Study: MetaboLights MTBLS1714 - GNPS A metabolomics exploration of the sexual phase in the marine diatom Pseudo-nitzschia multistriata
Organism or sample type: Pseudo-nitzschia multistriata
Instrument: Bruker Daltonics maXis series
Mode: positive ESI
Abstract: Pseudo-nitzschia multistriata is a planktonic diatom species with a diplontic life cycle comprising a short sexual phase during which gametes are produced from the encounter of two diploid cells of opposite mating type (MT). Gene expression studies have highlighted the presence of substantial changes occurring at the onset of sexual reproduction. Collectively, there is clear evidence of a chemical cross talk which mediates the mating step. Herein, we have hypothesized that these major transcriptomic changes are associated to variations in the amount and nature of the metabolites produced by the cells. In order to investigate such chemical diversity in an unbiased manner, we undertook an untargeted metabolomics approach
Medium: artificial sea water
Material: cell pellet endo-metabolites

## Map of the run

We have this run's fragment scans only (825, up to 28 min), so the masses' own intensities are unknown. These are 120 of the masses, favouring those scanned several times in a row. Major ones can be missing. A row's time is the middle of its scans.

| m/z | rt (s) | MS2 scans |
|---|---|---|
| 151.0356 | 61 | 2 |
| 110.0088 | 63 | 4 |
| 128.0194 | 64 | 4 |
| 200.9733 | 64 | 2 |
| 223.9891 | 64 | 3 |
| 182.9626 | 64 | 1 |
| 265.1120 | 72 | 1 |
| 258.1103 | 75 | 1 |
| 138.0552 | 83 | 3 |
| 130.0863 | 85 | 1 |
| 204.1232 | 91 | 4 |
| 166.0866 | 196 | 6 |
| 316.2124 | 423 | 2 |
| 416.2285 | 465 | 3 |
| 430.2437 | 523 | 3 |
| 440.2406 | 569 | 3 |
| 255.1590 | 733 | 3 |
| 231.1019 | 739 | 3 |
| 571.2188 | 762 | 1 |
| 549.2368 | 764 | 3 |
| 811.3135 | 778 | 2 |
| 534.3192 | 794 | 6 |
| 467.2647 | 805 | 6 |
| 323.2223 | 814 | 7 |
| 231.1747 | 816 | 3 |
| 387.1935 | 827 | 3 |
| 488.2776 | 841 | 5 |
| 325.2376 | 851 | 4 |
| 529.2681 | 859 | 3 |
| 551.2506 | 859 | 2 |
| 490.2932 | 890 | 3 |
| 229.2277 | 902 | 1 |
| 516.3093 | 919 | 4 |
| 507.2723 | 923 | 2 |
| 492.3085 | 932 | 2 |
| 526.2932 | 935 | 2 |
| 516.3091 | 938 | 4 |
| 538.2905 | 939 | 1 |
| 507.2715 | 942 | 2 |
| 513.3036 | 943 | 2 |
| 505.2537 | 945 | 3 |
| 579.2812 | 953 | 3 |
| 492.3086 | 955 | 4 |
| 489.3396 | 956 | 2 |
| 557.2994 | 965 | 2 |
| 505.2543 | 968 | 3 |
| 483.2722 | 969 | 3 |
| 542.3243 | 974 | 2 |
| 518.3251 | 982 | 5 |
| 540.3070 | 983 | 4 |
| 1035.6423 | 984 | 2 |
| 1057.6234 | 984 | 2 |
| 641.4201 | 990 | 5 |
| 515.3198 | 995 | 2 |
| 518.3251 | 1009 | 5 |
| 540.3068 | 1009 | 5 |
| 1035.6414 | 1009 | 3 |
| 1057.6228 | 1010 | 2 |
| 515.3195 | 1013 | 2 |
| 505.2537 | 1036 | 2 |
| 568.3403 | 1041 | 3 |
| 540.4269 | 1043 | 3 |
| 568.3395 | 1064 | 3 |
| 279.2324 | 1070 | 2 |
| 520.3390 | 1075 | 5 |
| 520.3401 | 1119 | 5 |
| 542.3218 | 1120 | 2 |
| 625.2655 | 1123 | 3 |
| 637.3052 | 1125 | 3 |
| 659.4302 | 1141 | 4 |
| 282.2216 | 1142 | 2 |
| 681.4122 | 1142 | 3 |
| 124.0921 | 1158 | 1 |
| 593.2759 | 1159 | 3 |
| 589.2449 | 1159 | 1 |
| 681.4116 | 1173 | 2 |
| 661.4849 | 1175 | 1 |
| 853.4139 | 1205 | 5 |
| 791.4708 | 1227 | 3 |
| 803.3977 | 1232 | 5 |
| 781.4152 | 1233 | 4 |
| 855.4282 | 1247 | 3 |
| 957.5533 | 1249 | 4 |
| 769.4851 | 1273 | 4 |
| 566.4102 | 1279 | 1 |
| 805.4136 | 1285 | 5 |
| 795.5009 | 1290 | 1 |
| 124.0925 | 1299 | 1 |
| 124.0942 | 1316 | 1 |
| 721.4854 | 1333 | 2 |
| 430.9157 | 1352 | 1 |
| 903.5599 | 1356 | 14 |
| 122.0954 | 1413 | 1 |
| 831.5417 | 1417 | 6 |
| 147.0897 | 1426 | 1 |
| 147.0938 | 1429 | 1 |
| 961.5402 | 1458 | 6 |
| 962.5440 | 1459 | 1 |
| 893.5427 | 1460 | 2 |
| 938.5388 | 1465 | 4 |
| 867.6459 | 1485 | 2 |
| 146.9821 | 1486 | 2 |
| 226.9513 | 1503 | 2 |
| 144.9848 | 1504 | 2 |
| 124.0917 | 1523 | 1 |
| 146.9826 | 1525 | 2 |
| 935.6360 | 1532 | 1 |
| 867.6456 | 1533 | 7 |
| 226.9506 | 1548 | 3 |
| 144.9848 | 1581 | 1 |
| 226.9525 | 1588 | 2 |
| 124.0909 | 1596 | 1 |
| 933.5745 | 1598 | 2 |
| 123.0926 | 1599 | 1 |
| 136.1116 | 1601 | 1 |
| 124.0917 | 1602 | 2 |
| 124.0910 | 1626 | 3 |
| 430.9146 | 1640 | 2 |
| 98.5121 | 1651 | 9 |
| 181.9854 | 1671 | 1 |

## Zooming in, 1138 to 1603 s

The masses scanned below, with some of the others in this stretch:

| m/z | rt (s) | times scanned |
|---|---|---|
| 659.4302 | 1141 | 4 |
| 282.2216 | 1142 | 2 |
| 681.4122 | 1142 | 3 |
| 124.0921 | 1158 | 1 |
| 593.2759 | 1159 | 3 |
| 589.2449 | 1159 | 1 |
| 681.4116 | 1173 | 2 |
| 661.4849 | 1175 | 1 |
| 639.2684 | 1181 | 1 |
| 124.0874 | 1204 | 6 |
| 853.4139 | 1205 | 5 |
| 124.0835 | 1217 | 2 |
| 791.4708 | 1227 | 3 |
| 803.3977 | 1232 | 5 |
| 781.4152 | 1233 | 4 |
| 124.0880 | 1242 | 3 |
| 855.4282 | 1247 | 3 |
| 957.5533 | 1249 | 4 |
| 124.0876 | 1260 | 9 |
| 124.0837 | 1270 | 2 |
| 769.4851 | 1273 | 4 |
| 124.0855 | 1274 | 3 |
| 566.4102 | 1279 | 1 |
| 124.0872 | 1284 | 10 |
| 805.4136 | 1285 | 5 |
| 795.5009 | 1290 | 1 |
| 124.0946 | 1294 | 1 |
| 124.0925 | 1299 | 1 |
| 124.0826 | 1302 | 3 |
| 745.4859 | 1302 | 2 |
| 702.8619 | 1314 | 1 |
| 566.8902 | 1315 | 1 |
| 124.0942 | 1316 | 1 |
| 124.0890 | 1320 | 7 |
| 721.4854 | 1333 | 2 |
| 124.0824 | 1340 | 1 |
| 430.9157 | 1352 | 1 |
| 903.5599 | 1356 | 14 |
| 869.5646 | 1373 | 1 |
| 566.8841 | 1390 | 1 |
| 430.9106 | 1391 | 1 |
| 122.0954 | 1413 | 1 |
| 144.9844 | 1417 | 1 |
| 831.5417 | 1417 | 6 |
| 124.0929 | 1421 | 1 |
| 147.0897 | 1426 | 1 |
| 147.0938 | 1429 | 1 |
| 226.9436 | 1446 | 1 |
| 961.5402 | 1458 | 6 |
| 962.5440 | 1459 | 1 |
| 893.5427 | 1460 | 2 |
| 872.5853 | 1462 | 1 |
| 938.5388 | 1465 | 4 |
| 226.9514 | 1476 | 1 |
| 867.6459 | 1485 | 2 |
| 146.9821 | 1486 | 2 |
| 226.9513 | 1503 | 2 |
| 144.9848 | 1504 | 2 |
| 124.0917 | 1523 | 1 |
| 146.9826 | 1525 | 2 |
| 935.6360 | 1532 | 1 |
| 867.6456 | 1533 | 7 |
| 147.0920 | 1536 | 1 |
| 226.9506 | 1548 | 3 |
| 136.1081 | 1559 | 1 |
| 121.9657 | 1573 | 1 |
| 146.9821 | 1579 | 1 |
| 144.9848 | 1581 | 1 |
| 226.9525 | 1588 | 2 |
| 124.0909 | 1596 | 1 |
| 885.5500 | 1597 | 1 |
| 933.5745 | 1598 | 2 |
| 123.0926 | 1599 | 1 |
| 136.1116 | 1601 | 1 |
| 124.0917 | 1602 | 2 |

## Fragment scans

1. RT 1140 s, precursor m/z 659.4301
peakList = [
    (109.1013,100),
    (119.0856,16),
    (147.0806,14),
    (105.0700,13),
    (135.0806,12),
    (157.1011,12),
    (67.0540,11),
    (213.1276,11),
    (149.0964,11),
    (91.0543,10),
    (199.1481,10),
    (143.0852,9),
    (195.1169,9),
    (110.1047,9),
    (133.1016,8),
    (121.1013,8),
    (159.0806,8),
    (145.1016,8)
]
[M+H]+ of Fucoxanthin (C42H58O6); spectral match. CC(=O)OC1CC(C)(C)C(=C=CC(C)=CC=CC(C)=CC=CC=C(C)C=CC=C(C)C(=O)CC23OC2(C)CC(O)CC3(C)C)C(C)(O)C1 Regioisomers cannot be ruled out by MS2. Class: Prenol lipids.
Fragment ions:
- 67.0540 C5H7+
- 91.0543 C7H7+
- 105.0700 C8H9+
- 109.1013 C8H13+
- 119.0856 C9H11+
- 121.1013 C9H13+
- 133.1016 C10H13+
- 135.0806 C9H11O+
- 143.0852 C11H11+
- 145.1016 C11H13+
- 147.0806 C10H11O+
- 149.0964 C10H13O+
- 157.1011 C12H13+
- 159.0806 C11H11O+
- 195.1169 C15H15+

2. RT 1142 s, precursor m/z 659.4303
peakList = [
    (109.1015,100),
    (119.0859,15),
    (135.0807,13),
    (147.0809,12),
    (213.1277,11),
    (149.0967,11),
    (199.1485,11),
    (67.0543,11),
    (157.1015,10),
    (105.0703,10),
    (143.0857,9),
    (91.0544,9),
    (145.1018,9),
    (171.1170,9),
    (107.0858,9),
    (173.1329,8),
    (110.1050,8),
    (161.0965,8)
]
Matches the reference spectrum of Fucoxanthin. Formula C42H58O6, ion [M+H]+, structure C(=CC=C(C)C=CC=C(C)C(=O)CC12OC1(C)CC(O)CC2(C)C)C=C(C)C=CC=C(C)C=C=C1C(C)(C)CC(OC(C)=O)CC1(C)O. No standard was run, so an isomer is possible. (Lipids and lipid-like molecules > Prenol lipids).
Fragment ions:
- 67.0543 C5H7+
- 91.0544 C7H7+
- 105.0703 C8H9+
- 107.0858 C8H11+
- 109.1015 C8H13+
- 119.0859 C9H11+
- 135.0807 C9H11O+
- 143.0857 C11H11+
- 145.1018 C11H13+
- 147.0809 C10H11O+
- 149.0967 C10H13O+
- 157.1015 C12H13+
- 161.0965 C11H13O+
- 171.1170 C13H15+
- 173.1329 C13H17+
- 199.1485 C15H19+
- 213.1277 C15H17O+

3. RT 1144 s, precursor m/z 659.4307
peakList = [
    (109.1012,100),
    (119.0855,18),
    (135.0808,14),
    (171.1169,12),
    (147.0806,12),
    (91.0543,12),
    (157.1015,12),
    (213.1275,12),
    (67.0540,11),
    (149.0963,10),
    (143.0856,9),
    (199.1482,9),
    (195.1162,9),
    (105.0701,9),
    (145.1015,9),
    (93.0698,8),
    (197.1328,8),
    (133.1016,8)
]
[M+H]+ of Fucoxanthin (C42H58O6); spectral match. CC(=O)OC1CC(C)(C)C(=C=CC(C)=CC=CC(C)=CC=CC=C(C)C=CC=C(C)C(=O)CC23OC2(C)CC(O)CC3(C)C)C(C)(O)C1. Belongs to Lipids and lipid-like molecules > Prenol lipids.
Fragment ions:
- 67.0540 C5H7+
- 93.0698 C7H9+
- 105.0701 C8H9+
- 109.1012 C8H13+
- 119.0855 C9H11+
- 133.1016 C10H13+
- 135.0808 C9H11O+
- 143.0856 C11H11+
- 145.1015 C11H13+
- 147.0806 C10H11O+
- 149.0963 C10H13O+
- 157.1015 C12H13+
- 171.1169 C13H15+
- 195.1162 C15H15+
- 197.1328 C15H17+
- 199.1482 C15H19+
- 213.1275 C15H17O+

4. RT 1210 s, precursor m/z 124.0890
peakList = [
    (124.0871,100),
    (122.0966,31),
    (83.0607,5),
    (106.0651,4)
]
Likely formula C6H9N3 ([M+H]+, ion C6H10N3+).

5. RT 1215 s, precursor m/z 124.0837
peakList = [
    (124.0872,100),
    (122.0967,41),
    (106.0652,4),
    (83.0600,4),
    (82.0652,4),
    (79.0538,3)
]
Unknown.

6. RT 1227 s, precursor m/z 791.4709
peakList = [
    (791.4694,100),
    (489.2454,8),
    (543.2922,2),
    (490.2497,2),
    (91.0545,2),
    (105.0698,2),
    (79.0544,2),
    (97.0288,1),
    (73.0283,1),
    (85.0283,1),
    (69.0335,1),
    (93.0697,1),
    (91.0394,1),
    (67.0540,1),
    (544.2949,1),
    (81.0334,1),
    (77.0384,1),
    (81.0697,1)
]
Low-mass fragments fit 105.0698 C8H9+, 97.0288 C5H5O2+, 93.0697 C7H9+, 91.0545 C7H7+, 91.0394 C3H7O3+, 85.0283 C4H5O2+, 81.0697 C6H9+, 79.0544 C6H7+, 77.0384 C6H5+, 73.0283 C3H5O2+, 67.0540 C5H7+.

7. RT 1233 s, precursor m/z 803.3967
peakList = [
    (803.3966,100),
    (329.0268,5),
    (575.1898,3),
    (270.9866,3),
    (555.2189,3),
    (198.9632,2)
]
Ion formula probably C44H60NaO12+. This scan alone may not settle the call. Confidence 0.80.
Fragment ions:
- 329.0268 C14H10NaO8+
- 555.2189 C28H36NaO10+
- 575.1898 C30H32NaO10+
- 803.3966 precursor

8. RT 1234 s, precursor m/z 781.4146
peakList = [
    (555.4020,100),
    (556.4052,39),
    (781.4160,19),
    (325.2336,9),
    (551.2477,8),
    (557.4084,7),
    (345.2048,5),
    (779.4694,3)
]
Ion formula probably C44H61O12+. Another ion of the same compound would help confirm this. Confidence 0.80.
Fragment ions:
- 345.2048 C21H29O4+
- 551.2477 C28H39O11+
- 781.4160 precursor

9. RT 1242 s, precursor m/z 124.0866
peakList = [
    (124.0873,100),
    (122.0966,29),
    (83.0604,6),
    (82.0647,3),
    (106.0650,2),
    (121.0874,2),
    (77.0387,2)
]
Ion formula probably C6H10N3+.

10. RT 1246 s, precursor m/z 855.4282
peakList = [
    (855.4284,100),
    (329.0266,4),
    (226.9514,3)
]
Ion formula probably C48H64NaO12+. This scan alone may not settle the call. Confidence 0.88.
Fragment ions:
- 329.0266 C14H10NaO8+
- 855.4284 precursor

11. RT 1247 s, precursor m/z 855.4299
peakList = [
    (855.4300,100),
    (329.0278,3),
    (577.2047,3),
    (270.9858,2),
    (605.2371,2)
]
Ion formula probably C48H64NaO12+. This scan alone may not settle the call. Confidence 0.88.

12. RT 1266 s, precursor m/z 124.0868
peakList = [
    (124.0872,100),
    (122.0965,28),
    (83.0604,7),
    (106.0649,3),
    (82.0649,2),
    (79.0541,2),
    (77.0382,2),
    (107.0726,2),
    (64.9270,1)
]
Ion formula probably C6H10N3+.

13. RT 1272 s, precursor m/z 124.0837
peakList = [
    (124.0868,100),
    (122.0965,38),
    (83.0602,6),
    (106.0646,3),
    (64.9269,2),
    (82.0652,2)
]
No annotation.

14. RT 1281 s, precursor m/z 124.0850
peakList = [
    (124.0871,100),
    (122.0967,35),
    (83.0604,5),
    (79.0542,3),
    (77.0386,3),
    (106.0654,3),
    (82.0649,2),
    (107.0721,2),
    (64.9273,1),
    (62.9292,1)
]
Low-mass fragments fit 83.0604 C4H7N2+, 82.0649 C5H8N+, 79.0542 C6H7+, 77.0386 C6H5+.

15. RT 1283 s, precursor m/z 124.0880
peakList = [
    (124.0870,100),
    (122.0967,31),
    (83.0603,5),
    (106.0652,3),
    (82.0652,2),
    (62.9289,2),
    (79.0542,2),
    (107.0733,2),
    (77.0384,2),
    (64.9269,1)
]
Ion formula probably C6H10N3+.

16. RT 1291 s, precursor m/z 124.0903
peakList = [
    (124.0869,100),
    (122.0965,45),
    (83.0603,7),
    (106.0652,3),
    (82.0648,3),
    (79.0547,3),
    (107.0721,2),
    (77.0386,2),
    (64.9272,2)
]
Low-mass fragments fit 79.0547 C6H7+.

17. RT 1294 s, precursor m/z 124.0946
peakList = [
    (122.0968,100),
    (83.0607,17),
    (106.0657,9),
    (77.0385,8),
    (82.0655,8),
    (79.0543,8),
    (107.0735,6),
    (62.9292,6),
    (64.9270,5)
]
No annotation.

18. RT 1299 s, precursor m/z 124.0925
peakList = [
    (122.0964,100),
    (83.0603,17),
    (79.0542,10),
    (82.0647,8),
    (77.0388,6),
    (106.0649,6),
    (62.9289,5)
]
No confident match or formula.

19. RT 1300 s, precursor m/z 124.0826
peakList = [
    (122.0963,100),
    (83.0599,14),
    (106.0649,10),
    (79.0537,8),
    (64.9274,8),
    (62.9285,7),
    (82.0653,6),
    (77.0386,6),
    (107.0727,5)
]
No confident match or formula.

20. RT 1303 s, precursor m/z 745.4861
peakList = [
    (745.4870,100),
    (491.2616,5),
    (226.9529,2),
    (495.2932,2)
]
Ion formula probably C41H70NaO10+. Confidence 0.73.
Fragment ions:
- 491.2616 C25H40NaO8+
- 745.4870 precursor

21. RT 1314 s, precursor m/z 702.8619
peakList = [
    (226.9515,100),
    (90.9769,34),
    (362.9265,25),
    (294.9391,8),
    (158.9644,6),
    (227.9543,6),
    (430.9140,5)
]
Reads as salt cluster ion. This scan alone may not settle the call. Confidence 0.73.

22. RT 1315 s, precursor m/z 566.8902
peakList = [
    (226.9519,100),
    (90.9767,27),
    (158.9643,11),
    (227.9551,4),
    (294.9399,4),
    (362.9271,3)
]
Reads as salt cluster ion. Confidence 0.80.

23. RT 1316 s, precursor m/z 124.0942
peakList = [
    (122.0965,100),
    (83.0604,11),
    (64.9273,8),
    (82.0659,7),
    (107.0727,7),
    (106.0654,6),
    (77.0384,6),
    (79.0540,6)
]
No annotation.

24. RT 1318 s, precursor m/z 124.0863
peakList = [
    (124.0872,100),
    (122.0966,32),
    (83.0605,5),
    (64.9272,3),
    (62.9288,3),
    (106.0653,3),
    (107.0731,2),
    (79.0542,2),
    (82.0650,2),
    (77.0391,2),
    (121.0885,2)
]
Ion formula probably C6H10N3+. This scan alone may not settle the call.

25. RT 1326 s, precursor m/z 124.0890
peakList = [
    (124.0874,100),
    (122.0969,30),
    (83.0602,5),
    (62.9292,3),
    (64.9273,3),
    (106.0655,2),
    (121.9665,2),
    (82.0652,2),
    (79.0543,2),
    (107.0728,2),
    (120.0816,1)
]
Low-mass fragments fit 79.0543 C6H7+.

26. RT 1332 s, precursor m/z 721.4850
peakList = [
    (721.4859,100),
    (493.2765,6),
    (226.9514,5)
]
Ion formula probably C39H70NaO10+. This scan alone may not settle the call. Confidence 0.71.
Fragment ions:
- 493.2765 C25H42NaO8+
- 721.4859 precursor

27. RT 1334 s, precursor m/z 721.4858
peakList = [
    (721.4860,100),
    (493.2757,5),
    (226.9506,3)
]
Ion formula probably C39H70NaO10+. This scan alone may not settle the call. Confidence 0.71.
Fragment ions:
- 493.2757 C25H42NaO8+
- 721.4860 precursor

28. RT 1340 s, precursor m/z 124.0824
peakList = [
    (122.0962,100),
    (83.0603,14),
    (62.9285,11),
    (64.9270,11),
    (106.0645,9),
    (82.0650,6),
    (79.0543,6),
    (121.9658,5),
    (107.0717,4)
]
Unknown.

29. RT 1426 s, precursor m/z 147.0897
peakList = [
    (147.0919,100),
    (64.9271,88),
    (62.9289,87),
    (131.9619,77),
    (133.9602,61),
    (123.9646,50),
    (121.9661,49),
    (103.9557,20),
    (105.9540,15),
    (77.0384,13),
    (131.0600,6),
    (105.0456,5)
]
Reads as inorganic or metal-containing ion. Confidence 0.80.

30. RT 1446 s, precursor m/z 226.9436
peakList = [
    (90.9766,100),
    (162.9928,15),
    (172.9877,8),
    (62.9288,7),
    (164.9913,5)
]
Reads as inorganic or metal-containing ion. Confidence 0.80.

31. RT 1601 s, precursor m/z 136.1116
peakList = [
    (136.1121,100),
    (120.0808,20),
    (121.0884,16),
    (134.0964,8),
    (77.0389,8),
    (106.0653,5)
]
Composition C9H14N+; not identified further. Confidence 1.00.
Fragment ions:
- 77.0389 C6H5+ loss of C3H9N
- 106.0653 C7H8N+ loss of C2H6
- 120.0808 C8H10N+ loss of CH4
- 121.0884 C8H11N+•
- 136.1121 precursor

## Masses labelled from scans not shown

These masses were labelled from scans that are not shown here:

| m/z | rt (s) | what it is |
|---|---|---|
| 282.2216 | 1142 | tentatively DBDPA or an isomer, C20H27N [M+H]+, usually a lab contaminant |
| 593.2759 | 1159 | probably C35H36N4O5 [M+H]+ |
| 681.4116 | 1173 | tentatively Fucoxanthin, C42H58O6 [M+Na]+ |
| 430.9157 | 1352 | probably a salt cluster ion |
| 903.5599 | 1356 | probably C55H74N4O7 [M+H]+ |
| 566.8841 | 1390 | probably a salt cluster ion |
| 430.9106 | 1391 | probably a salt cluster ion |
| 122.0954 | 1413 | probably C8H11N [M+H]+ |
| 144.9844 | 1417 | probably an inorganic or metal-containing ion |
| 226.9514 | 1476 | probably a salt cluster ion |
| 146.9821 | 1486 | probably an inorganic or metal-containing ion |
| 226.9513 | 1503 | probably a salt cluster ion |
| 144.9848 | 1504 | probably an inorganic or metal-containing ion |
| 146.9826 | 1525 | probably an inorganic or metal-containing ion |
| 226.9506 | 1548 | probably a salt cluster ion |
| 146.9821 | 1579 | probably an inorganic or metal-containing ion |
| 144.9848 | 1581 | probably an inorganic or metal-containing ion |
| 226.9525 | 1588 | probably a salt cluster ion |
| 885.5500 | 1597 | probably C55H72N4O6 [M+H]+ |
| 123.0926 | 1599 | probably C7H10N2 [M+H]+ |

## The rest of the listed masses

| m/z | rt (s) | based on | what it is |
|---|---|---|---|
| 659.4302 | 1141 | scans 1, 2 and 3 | putatively Fucoxanthin, C42H58O6 [M+H]+ |
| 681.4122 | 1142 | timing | probably [M+Na]+ of the molecule that gives 659.4302 (putatively Fucoxanthin) |
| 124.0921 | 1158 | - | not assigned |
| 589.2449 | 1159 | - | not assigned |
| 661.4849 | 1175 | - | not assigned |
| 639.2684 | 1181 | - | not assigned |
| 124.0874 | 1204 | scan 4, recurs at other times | probably C6H9N3 [M+H]+ (perhaps background, or a peak's tail) |
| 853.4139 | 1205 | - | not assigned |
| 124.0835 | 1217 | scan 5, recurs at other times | not assigned (perhaps background, or a peak's tail) |
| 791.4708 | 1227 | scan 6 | not assigned |
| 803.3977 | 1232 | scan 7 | tentatively C44H60NaO12+ |
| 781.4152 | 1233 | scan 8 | tentatively C44H61O12+ |
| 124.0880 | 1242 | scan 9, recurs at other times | tentatively C6H10N3+ (perhaps background, or a peak's tail) |
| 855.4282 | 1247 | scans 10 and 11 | tentatively C48H64NaO12+ |
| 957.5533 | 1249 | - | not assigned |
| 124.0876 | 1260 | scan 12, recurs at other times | tentatively C6H10N3+ (perhaps background, or a peak's tail) |
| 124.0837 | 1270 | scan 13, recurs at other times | not assigned (perhaps background, or a peak's tail) |
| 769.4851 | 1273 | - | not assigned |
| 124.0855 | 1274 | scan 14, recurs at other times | not assigned (perhaps background, or a peak's tail) |
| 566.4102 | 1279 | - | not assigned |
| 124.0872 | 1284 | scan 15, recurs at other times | tentatively C6H10N3+ (perhaps background, or a peak's tail) |
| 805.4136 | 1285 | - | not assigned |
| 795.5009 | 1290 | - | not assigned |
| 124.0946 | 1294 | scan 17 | not assigned |
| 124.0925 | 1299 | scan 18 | not assigned |
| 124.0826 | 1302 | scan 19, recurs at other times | not assigned (perhaps background, or a peak's tail) |
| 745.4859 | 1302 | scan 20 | tentatively C41H70NaO10+ |
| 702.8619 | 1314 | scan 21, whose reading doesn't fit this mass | not assigned |
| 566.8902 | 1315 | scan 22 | probably a salt cluster ion |
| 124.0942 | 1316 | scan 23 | not assigned |
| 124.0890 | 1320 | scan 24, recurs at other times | tentatively C6H10N3+ (perhaps background, or a peak's tail) |
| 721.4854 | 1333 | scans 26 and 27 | tentatively C39H70NaO10+ |
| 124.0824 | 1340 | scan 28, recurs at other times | not assigned (perhaps background, or a peak's tail) |
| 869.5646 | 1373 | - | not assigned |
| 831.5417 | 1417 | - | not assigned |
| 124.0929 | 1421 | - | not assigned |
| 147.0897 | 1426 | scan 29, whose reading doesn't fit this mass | not assigned |
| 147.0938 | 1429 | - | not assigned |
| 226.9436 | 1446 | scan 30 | probably an inorganic or metal-containing ion |
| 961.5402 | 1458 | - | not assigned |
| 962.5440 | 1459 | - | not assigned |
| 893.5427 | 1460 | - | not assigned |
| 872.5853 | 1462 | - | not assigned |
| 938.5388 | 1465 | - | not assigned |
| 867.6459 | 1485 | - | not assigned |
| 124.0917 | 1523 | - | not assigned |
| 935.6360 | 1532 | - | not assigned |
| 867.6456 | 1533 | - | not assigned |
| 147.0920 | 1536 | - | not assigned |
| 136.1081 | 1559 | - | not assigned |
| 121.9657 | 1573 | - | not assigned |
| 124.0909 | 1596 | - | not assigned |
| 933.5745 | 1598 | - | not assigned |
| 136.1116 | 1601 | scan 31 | C9H14N+ |
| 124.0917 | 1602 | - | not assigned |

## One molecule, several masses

- At 1141 s, 2 masses probably come from one molecule, putatively Fucoxanthin (C42H58O6): 659.4302 [M+H]+ and 681.4122 [M+Na]+.